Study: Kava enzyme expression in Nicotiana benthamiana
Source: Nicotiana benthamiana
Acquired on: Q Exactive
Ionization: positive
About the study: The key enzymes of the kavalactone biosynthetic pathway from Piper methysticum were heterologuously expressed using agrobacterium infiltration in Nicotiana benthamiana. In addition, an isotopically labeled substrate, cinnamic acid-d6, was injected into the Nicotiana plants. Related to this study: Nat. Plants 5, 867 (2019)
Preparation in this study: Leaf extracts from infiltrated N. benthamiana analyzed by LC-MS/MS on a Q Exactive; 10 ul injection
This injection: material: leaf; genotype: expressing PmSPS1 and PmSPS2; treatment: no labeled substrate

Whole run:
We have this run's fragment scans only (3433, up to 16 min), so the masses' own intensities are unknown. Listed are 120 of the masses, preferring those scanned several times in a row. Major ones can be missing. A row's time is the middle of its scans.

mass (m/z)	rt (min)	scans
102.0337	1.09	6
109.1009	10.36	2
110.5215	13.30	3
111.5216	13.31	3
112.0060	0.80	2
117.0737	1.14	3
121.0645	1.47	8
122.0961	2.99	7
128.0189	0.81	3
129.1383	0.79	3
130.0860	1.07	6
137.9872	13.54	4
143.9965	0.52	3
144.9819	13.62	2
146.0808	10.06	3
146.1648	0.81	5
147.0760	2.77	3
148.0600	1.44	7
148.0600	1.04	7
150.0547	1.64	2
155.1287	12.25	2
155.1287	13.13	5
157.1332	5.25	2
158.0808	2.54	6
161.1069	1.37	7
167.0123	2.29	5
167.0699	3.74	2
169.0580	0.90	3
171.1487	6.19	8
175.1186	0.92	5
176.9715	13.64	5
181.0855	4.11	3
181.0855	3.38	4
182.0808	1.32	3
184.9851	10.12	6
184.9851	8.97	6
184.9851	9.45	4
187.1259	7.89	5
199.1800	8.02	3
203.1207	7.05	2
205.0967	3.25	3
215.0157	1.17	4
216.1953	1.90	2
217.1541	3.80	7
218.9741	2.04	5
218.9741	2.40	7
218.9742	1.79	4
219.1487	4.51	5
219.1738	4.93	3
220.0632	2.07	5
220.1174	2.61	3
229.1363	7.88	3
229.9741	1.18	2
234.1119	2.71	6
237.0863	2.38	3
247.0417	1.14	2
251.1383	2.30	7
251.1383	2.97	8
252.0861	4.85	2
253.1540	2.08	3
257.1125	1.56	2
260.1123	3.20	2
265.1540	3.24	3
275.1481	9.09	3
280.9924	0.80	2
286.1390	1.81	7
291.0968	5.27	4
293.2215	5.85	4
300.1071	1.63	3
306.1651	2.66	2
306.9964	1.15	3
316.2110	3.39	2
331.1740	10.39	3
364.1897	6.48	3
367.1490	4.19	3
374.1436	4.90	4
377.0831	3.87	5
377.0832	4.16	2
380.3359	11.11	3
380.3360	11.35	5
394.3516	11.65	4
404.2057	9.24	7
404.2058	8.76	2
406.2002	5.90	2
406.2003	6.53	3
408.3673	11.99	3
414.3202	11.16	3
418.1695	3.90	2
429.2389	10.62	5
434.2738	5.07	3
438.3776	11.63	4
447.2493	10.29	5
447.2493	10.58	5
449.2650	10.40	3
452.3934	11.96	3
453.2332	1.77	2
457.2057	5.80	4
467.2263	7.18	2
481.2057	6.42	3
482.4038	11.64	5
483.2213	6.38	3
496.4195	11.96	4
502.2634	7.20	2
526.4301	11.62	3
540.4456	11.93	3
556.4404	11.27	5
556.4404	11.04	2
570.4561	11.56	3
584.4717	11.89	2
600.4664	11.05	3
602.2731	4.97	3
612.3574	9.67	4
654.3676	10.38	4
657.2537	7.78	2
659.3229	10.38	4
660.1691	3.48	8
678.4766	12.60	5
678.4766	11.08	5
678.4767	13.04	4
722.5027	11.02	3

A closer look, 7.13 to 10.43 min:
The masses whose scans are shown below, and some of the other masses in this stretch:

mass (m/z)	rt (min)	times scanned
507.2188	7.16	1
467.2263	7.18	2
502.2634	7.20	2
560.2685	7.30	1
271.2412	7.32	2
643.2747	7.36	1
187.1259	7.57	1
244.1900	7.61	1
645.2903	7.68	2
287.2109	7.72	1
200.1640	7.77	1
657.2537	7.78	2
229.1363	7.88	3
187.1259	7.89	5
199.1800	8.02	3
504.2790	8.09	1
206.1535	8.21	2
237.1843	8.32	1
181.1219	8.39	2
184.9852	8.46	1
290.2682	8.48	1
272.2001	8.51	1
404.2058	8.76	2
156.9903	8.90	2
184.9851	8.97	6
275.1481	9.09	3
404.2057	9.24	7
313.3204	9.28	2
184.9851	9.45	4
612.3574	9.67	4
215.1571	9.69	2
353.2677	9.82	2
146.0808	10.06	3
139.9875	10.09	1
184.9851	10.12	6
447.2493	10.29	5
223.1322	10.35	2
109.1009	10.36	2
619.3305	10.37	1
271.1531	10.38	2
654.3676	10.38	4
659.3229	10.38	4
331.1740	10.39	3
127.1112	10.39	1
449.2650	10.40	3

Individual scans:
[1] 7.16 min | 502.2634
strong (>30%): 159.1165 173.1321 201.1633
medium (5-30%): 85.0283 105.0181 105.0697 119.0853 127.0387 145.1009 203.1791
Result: C24H40NO10+; most likely C24H36O10 as [M+NH4]+. No structure assigned. Estimated probability 0.98.
Peaks: 85.0283 C4H5O2+ | 105.0181 C3H5O4+ | 105.0697 C8H9+ | 119.0853 C9H11+ | 127.0387 C6H7O3+ | 145.1009 C11H13+ | 159.1165 C12H15+ | 173.1321 C13H17+ | 201.1633 C15H21+ | 203.1791 C15H23+

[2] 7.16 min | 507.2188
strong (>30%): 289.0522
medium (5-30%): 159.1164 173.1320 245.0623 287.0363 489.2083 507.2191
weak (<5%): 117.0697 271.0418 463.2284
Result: Comes out with scan 1, and the two masses fit one molecule, C24H36O10, as [M+NH4]+ there and [M+Na]+ here. That would make the ion C24H36NaO10+.
Peaks: 117.0697 C9H9+ | 159.1164 C12H15+ | 173.1320 C13H17+ | 245.0623 C8H14NaO7+ | 287.0363 C9H12NaO9+ | 289.0522 C9H14NaO9+ | 463.2284 C23H36NaO8+ | 489.2083 C24H34NaO9+ | 507.2191 precursor

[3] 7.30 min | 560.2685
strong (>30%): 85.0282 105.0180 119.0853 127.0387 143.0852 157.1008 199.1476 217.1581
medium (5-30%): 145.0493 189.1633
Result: C26H42NO12+; most likely C26H38O12 as [M+NH4]+. No structure assigned. Estimated probability 0.99.
Peaks: 85.0282 C4H5O2+ | 105.0180 C3H5O4+ | 119.0853 C9H11+ | 127.0387 C6H7O3+ | 143.0852 C11H11+ | 145.0493 C6H9O4+ | 157.1008 C12H13+ | 189.1633 C14H21+ | 199.1476 C15H19+ | 217.1581 C15H21O+

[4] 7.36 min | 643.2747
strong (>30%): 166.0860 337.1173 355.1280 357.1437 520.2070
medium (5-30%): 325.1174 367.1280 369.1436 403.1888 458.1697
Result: C35H39N4O8+; most likely C35H38N4O8 as [M+H]+. No structure assigned. Estimated probability 0.96.
Peaks: 166.0860 C9H12NO2+ | 325.1174 C18H17N2O4+ | 337.1173 C19H17N2O4+ | 355.1280 C19H19N2O5+ | 357.1437 C19H21N2O5+ | 367.1280 C20H19N2O5+ | 369.1436 C20H21N2O5+ | 403.1888 C26H27O4+ | 458.1697 C26H24N3O5+ | 520.2070 C28H30N3O7+
Ranked candidates for C35H38N4O8 [M+H]+: Ep-PxB-6, C=CC1=C(C)C(=Cc2[nH]c(C3c4[nH]c(Cc5[nH]c(C=O)c(C)c5CCO)c(C)c4C(=O)C3C(=O)OC)c(CCC(=O)O)c2C)NC1=O 20% | other 80%

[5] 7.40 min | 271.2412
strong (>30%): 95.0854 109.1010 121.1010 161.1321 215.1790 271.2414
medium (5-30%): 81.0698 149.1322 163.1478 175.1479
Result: Composition C20H31+; not identified further. Estimated probability 1.00.
Peaks: 81.0698 C6H9+ | 95.0854 C7H11+ | 109.1010 C8H13+ | 121.1010 C9H13+ | 149.1322 C11H17+ | 161.1321 C12H17+ | 163.1478 C12H19+ | 175.1479 C13H19+ | 215.1790 C16H23+ | 271.2414 precursor

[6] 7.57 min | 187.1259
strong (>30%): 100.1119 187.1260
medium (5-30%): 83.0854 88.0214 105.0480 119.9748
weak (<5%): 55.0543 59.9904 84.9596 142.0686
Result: C9H19N2S+; most likely C9H18N2S as [M+H]+. No structure assigned. Estimated probability 0.86.
Peaks: 55.0543 C4H7+ | 59.9904 CH2NS+ | 83.0854 C6H11+ | 88.0214 C3H6NS+ | 100.1119 C6H14N+ | 105.0480 C3H9N2S+ | 142.0686 C7H12NS+ | 187.1260 precursor
Ranked candidates for C9H18N2S [M+H]+: 1-cyclohexyl-3-ethylthiourea, CCNC(=S)NC1CCCCC1 15% | other 85%

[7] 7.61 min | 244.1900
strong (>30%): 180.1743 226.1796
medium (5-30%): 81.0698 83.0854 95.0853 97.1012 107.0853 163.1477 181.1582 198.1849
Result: C13H26NO3+; most likely C13H25NO3 as [M+H]+. No structure assigned. Estimated probability 0.99.
Peaks: 81.0698 C6H9+ | 83.0854 C6H11+ | 95.0853 C7H11+ | 97.1012 C7H13+ | 107.0853 C8H11+ | 163.1477 C12H19+ | 180.1743 C12H22N+ | 181.1582 C12H21O+ | 198.1849 C12H24NO+ | 226.1796 C13H24NO2+
Ranked candidates for C13H25NO3 [M+H]+: 13-amino-13-oxotridecanoic acid, NC(=O)CCCCCCCCCCCC(=O)O (in silico) 21% | other 79%

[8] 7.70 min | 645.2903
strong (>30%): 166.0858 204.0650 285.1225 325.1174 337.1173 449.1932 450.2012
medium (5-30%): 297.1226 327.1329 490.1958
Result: C35H41N4O8+; most likely C35H40N4O8 as [M+H]+. No structure assigned. Estimated probability 0.98. Class: Tetrapyrroles and derivatives.
Peaks: 166.0858 C9H12NO2+ | 204.0650 C11H10NO3+ | 285.1225 C16H17N2O3+ | 297.1226 C17H17N2O3+ | 325.1174 C18H17N2O4+ | 327.1329 C18H19N2O4+ | 337.1173 C19H17N2O4+ | 449.1932 C25H27N3O5+• | 450.2012 C25H28N3O5+ | 490.1958 C27H28N3O6+
Ranked candidates for C35H40N4O8 [M+H]+: C=CC1=C(C)C(Cc2[nH]c(C3c4[nH]c(Cc5[nH]c(C=O)c(C)c5CCO)c(C)c4C(=O)C3C(=O)OC)c(CCC(=O)O)c2C)NC1=O 48% | other 52%

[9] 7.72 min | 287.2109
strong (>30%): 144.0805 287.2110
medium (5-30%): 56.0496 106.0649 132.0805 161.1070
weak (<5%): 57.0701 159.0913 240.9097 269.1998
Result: C18H27N2O+; most likely C18H26N2O as [M+H]+. No structure assigned. Estimated probability 0.73.
Peaks: 56.0496 C3H6N+ | 57.0701 C4H9+ | 106.0649 C7H8N+ | 132.0805 C9H10N+ | 144.0805 C10H10N+ | 159.0913 C10H11N2+ | 161.1070 C10H13N2+ | 269.1998 C18H25N2+ | 287.2110 precursor
Ranked candidates for C18H26N2O [M+H]+: CCCCCCCC(=O)N1CC=CCC1c1cccnc1 48% | other 52%

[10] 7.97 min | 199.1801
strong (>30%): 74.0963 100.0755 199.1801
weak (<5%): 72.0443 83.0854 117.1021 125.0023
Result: C11H23N2O+; most likely C11H22N2O as [M+H]+. No structure assigned. Estimated probability 0.96.
Peaks: 74.0963 C4H12N+ | 100.0755 C5H10NO+ | 199.1801 precursor
Ranked candidates for C11H22N2O [M+H]+: 3-cyclohexyl-1,1-diethylurea, CCN(CC)C(=O)NC1CCCCC1 20% | other 80%

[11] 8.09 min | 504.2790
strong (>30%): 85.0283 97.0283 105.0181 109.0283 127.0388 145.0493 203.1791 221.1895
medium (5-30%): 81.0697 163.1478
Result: C24H42NO10+; most likely C24H38O10 as [M+NH4]+. No structure assigned. Estimated probability 0.99.
Peaks: 81.0697 C6H9+ | 85.0283 C4H5O2+ | 97.0283 C5H5O2+ | 105.0181 C3H5O4+ | 109.0283 C6H5O2+ | 127.0388 C6H7O3+ | 145.0493 C6H9O4+ | 163.1478 C12H19+ | 203.1791 C15H23+ | 221.1895 C15H25O+

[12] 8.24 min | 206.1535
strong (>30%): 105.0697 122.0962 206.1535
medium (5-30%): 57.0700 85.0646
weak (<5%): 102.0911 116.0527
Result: C13H20NO+; most likely C13H19NO as [M+H]+. No structure assigned. Estimated probability 0.99. Class: Fatty Acyls.
Peaks: 57.0700 C4H9+ | 85.0646 C5H9O+ | 105.0697 C8H9+ | 122.0962 C8H12N+ | 206.1535 precursor
Ranked candidates for C13H19NO [M+H]+: N-(2-phenylethyl)pentanamide, CCCCC(=O)NCCc1ccccc1 19% | 3-methyl-n-(2-phenylethyl)butanamide, CC(C)CC(=O)NCCc1ccccc1 19% | 2-Methylbutyric acid 2-phenylethylamide, CCC(C)C(=O)NCCc1ccccc1 3% | other 59%

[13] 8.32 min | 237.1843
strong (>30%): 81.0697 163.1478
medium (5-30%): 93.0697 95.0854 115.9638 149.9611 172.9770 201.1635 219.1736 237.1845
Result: Composition C15H25O2+; not identified further. Estimated probability 0.99.
Peaks: 81.0697 C6H9+ | 93.0697 C7H9+ | 95.0854 C7H11+ | 163.1478 C12H19+ | 201.1635 C15H21+ | 219.1736 C15H23O+ | 237.1845 precursor

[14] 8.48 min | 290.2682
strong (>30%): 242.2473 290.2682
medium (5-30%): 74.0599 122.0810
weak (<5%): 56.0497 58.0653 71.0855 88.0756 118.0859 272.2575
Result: C16H36NO3+; most likely C16H35NO3 as [M+H]+. No structure assigned. Estimated probability 0.90.
Peaks: 56.0497 C3H6N+ | 58.0653 C3H8N+ | 71.0855 C5H11+ | 74.0599 C3H8NO+ | 88.0756 C4H10NO+ | 118.0859 C5H12NO2+ | 122.0810 C4H12NO3+ | 242.2473 C15H32NO+ | 272.2575 C16H34NO2+ | 290.2682 precursor
Ranked candidates for C16H35NO3 [M+H]+: N,N-bis(2-hydroxyethyl)dodecan-1-amine oxide, CCCCCCCCCCCC[N+]([O-])(CCO)CCO 49% | other 51%

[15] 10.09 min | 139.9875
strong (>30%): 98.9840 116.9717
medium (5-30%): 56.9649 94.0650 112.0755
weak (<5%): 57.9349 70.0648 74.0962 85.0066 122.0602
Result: Likely inorganic or metal-containing ion. Estimated probability 0.80.

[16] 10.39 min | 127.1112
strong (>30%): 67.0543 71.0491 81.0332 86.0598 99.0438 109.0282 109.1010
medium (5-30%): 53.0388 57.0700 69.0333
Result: Composition C8H15O+; not identified further. Estimated probability 1.00.
Peaks: 53.0388 C4H5+ | 57.0700 C4H9+ | 67.0543 C5H7+ | 69.0333 C4H5O+ | 71.0491 C4H7O+ | 109.1010 C8H13+

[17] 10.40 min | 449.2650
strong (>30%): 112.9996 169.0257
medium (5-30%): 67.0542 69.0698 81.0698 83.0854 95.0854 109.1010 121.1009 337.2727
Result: Tentatively CCCCCC=CCC=CCCCCCCCC(=O)OCC(O)COP(=O)(O)OC or a related isomer (C22H41O7P, [M+H]+). Estimated probability 0.52.
Peaks: 67.0542 C5H7+ | 69.0698 C5H9+ | 81.0698 C6H9+ | 83.0854 C6H11+ | 95.0854 C7H11+ | 109.1010 C8H13+ | 112.9996 CH6O4P+ | 121.1009 C9H13+ | 169.0257 C4H10O5P+ | 337.2727 C21H37O3+

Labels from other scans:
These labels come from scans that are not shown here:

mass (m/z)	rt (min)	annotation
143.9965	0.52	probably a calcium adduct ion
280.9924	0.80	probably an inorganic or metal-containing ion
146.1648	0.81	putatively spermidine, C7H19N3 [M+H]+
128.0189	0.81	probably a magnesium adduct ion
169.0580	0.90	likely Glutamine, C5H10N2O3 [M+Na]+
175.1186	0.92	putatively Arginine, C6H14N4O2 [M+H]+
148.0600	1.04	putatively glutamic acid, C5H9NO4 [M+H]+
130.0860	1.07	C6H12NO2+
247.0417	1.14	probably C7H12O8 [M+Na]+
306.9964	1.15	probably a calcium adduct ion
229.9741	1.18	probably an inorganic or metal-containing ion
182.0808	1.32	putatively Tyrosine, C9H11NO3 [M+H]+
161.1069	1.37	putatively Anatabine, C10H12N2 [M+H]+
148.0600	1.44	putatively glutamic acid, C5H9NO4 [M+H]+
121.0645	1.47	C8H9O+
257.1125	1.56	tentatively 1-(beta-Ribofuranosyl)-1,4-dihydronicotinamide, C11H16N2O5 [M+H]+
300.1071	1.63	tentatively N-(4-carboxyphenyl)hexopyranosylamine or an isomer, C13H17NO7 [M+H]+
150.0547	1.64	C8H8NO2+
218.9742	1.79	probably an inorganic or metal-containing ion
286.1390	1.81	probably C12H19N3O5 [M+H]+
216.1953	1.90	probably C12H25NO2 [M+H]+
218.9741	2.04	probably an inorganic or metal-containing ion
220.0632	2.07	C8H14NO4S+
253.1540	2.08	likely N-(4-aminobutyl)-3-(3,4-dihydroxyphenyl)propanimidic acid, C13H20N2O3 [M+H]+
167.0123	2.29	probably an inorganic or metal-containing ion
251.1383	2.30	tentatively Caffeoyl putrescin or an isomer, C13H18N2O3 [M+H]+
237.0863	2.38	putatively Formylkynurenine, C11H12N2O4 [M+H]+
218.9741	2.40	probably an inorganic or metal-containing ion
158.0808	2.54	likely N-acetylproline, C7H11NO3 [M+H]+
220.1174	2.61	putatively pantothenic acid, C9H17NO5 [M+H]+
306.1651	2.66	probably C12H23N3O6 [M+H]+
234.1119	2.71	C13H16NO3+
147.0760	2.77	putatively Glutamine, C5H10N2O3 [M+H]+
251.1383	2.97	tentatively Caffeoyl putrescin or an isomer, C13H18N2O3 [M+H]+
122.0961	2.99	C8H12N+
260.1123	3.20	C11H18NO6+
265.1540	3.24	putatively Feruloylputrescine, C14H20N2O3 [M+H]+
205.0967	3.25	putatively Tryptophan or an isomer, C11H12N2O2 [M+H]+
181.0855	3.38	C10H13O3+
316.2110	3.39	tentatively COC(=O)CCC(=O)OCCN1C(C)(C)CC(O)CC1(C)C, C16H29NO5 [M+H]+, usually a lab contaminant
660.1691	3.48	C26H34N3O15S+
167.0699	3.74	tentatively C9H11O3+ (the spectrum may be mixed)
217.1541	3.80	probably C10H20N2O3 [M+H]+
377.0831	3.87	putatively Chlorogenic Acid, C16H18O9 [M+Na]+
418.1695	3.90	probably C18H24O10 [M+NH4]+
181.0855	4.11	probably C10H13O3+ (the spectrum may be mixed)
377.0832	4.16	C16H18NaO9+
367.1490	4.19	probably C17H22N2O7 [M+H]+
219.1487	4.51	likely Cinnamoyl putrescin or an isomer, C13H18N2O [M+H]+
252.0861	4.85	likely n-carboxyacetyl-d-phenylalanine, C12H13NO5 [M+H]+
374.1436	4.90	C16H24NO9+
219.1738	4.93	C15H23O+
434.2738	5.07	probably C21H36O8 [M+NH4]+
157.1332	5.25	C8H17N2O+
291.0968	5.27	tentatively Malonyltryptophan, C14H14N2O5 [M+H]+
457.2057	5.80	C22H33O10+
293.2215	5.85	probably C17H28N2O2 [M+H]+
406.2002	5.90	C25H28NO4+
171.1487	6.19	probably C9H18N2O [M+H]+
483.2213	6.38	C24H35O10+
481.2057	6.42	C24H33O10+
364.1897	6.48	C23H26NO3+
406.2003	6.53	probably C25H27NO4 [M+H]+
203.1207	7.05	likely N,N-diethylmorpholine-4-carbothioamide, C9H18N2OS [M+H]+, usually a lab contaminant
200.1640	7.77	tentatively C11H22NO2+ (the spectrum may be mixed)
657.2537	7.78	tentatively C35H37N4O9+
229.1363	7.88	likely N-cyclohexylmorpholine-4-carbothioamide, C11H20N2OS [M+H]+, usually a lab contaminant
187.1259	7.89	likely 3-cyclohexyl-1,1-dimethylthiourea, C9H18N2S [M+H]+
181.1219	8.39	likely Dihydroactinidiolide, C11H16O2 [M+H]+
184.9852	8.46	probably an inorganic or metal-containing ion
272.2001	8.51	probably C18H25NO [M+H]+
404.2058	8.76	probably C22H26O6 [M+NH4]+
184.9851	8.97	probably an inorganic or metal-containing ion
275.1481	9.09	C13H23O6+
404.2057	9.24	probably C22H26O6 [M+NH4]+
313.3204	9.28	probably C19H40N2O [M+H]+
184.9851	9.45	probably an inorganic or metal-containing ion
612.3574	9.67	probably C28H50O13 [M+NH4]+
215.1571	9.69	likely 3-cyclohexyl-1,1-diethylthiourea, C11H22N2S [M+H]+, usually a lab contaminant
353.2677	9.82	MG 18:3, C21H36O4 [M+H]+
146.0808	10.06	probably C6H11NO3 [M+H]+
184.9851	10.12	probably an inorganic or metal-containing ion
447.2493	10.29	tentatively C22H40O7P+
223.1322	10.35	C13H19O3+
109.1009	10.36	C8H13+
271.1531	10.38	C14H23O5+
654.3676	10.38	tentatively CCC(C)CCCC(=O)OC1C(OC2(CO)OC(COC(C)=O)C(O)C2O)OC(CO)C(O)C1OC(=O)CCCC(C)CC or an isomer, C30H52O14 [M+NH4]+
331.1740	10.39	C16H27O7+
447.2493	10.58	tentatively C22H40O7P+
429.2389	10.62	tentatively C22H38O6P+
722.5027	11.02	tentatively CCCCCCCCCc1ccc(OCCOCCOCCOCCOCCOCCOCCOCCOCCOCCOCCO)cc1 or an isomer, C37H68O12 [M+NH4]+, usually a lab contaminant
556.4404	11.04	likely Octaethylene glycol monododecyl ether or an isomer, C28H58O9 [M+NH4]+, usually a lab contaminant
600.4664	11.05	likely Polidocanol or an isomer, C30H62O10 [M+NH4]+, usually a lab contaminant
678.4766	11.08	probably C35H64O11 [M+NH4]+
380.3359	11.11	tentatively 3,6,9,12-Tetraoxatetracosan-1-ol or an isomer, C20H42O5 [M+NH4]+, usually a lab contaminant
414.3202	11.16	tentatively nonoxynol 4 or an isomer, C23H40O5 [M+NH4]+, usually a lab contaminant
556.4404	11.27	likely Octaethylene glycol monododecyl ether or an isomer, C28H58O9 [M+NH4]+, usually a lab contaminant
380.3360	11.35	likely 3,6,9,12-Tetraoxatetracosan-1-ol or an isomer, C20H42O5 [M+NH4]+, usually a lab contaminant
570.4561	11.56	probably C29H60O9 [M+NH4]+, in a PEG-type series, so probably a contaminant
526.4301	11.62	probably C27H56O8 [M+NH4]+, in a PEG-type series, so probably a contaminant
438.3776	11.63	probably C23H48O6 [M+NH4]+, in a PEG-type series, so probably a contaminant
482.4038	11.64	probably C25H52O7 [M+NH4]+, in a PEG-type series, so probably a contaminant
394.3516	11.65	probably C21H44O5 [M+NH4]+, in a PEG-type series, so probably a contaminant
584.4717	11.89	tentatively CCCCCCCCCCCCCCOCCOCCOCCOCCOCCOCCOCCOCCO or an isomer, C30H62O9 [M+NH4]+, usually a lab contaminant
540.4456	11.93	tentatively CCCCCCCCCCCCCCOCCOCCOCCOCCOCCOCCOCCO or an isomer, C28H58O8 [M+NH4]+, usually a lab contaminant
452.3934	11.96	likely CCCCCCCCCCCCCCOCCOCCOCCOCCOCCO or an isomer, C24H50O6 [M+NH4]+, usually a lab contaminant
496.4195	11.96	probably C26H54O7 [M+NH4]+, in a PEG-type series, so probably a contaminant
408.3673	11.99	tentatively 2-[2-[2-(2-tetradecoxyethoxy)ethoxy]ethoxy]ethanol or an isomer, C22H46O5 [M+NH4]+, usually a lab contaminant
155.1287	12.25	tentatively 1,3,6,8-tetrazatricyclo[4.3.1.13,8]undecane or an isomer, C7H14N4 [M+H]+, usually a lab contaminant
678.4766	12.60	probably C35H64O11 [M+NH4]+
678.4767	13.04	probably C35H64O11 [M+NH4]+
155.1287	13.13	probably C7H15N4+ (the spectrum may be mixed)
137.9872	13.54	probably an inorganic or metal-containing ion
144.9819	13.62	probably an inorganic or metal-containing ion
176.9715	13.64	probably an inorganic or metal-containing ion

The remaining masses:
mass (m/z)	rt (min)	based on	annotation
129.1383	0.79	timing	probably [M+H-NH3]+ of the molecule that gives 146.1648 (putatively spermidine)
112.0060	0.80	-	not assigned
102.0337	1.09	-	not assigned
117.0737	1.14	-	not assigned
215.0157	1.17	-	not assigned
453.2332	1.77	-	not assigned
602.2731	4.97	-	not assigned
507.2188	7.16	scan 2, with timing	probably [M+Na]+ of the molecule that gives 502.2634 (C24H36O10)
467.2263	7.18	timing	probably [M+H-H2O]+ of the molecule that gives 502.2634 (C24H36O10)
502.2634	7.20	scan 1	probably C24H36O10 [M+NH4]+
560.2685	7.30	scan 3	probably C26H38O12 [M+NH4]+
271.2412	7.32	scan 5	C20H31+
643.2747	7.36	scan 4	probably C35H38N4O8 [M+H]+
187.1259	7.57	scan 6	probably C9H18N2S [M+H]+
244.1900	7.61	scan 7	probably C13H25NO3 [M+H]+
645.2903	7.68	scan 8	probably C35H40N4O8 [M+H]+
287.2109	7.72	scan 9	probably C18H26N2O [M+H]+
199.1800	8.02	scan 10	probably C11H22N2O [M+H]+
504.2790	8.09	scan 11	probably C24H38O10 [M+NH4]+
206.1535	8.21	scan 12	probably C13H19NO [M+H]+
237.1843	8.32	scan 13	C15H25O2+
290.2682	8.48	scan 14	probably C16H35NO3 [M+H]+
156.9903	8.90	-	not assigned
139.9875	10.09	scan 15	probably an inorganic or metal-containing ion
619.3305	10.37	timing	probably [M+H-H2O]+ of the molecule that gives 654.3676 (C30H52O14)
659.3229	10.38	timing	probably [M+Na]+ of the molecule that gives 654.3676 (C30H52O14)
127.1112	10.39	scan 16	C8H15O+
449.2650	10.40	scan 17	tentatively CCCCCC=CCC=CCCCCCCCC(=O)OCC(O)COP(=O)(O)OC or an isomer, C22H41O7P [M+H]+
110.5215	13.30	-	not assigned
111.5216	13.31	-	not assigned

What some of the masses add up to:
- At 0.81 min, 2 masses probably come from one molecule, putatively spermidine (C7H19N3): 146.1648 [M+H]+ and 129.1383 [M+H-NH3]+.
- At 7.20 min, 3 masses probably come from one molecule, C24H36O10: 502.2634 [M+NH4]+, 507.2188 [M+Na]+ and 467.2263 [M+H-H2O]+.
- At 10.38 min, 3 masses probably come from one molecule, tentatively CCC(C)CCCC(=O)OC1C(OC2(CO)OC(COC(C)=O)C(O)C2O)OC(CO)C(O)C1OC(=O)CCCC(C)CC or an isomer (C30H52O14): 654.3676 [M+NH4]+, 659.3229 [M+Na]+ and 619.3305 [M+H-H2O]+.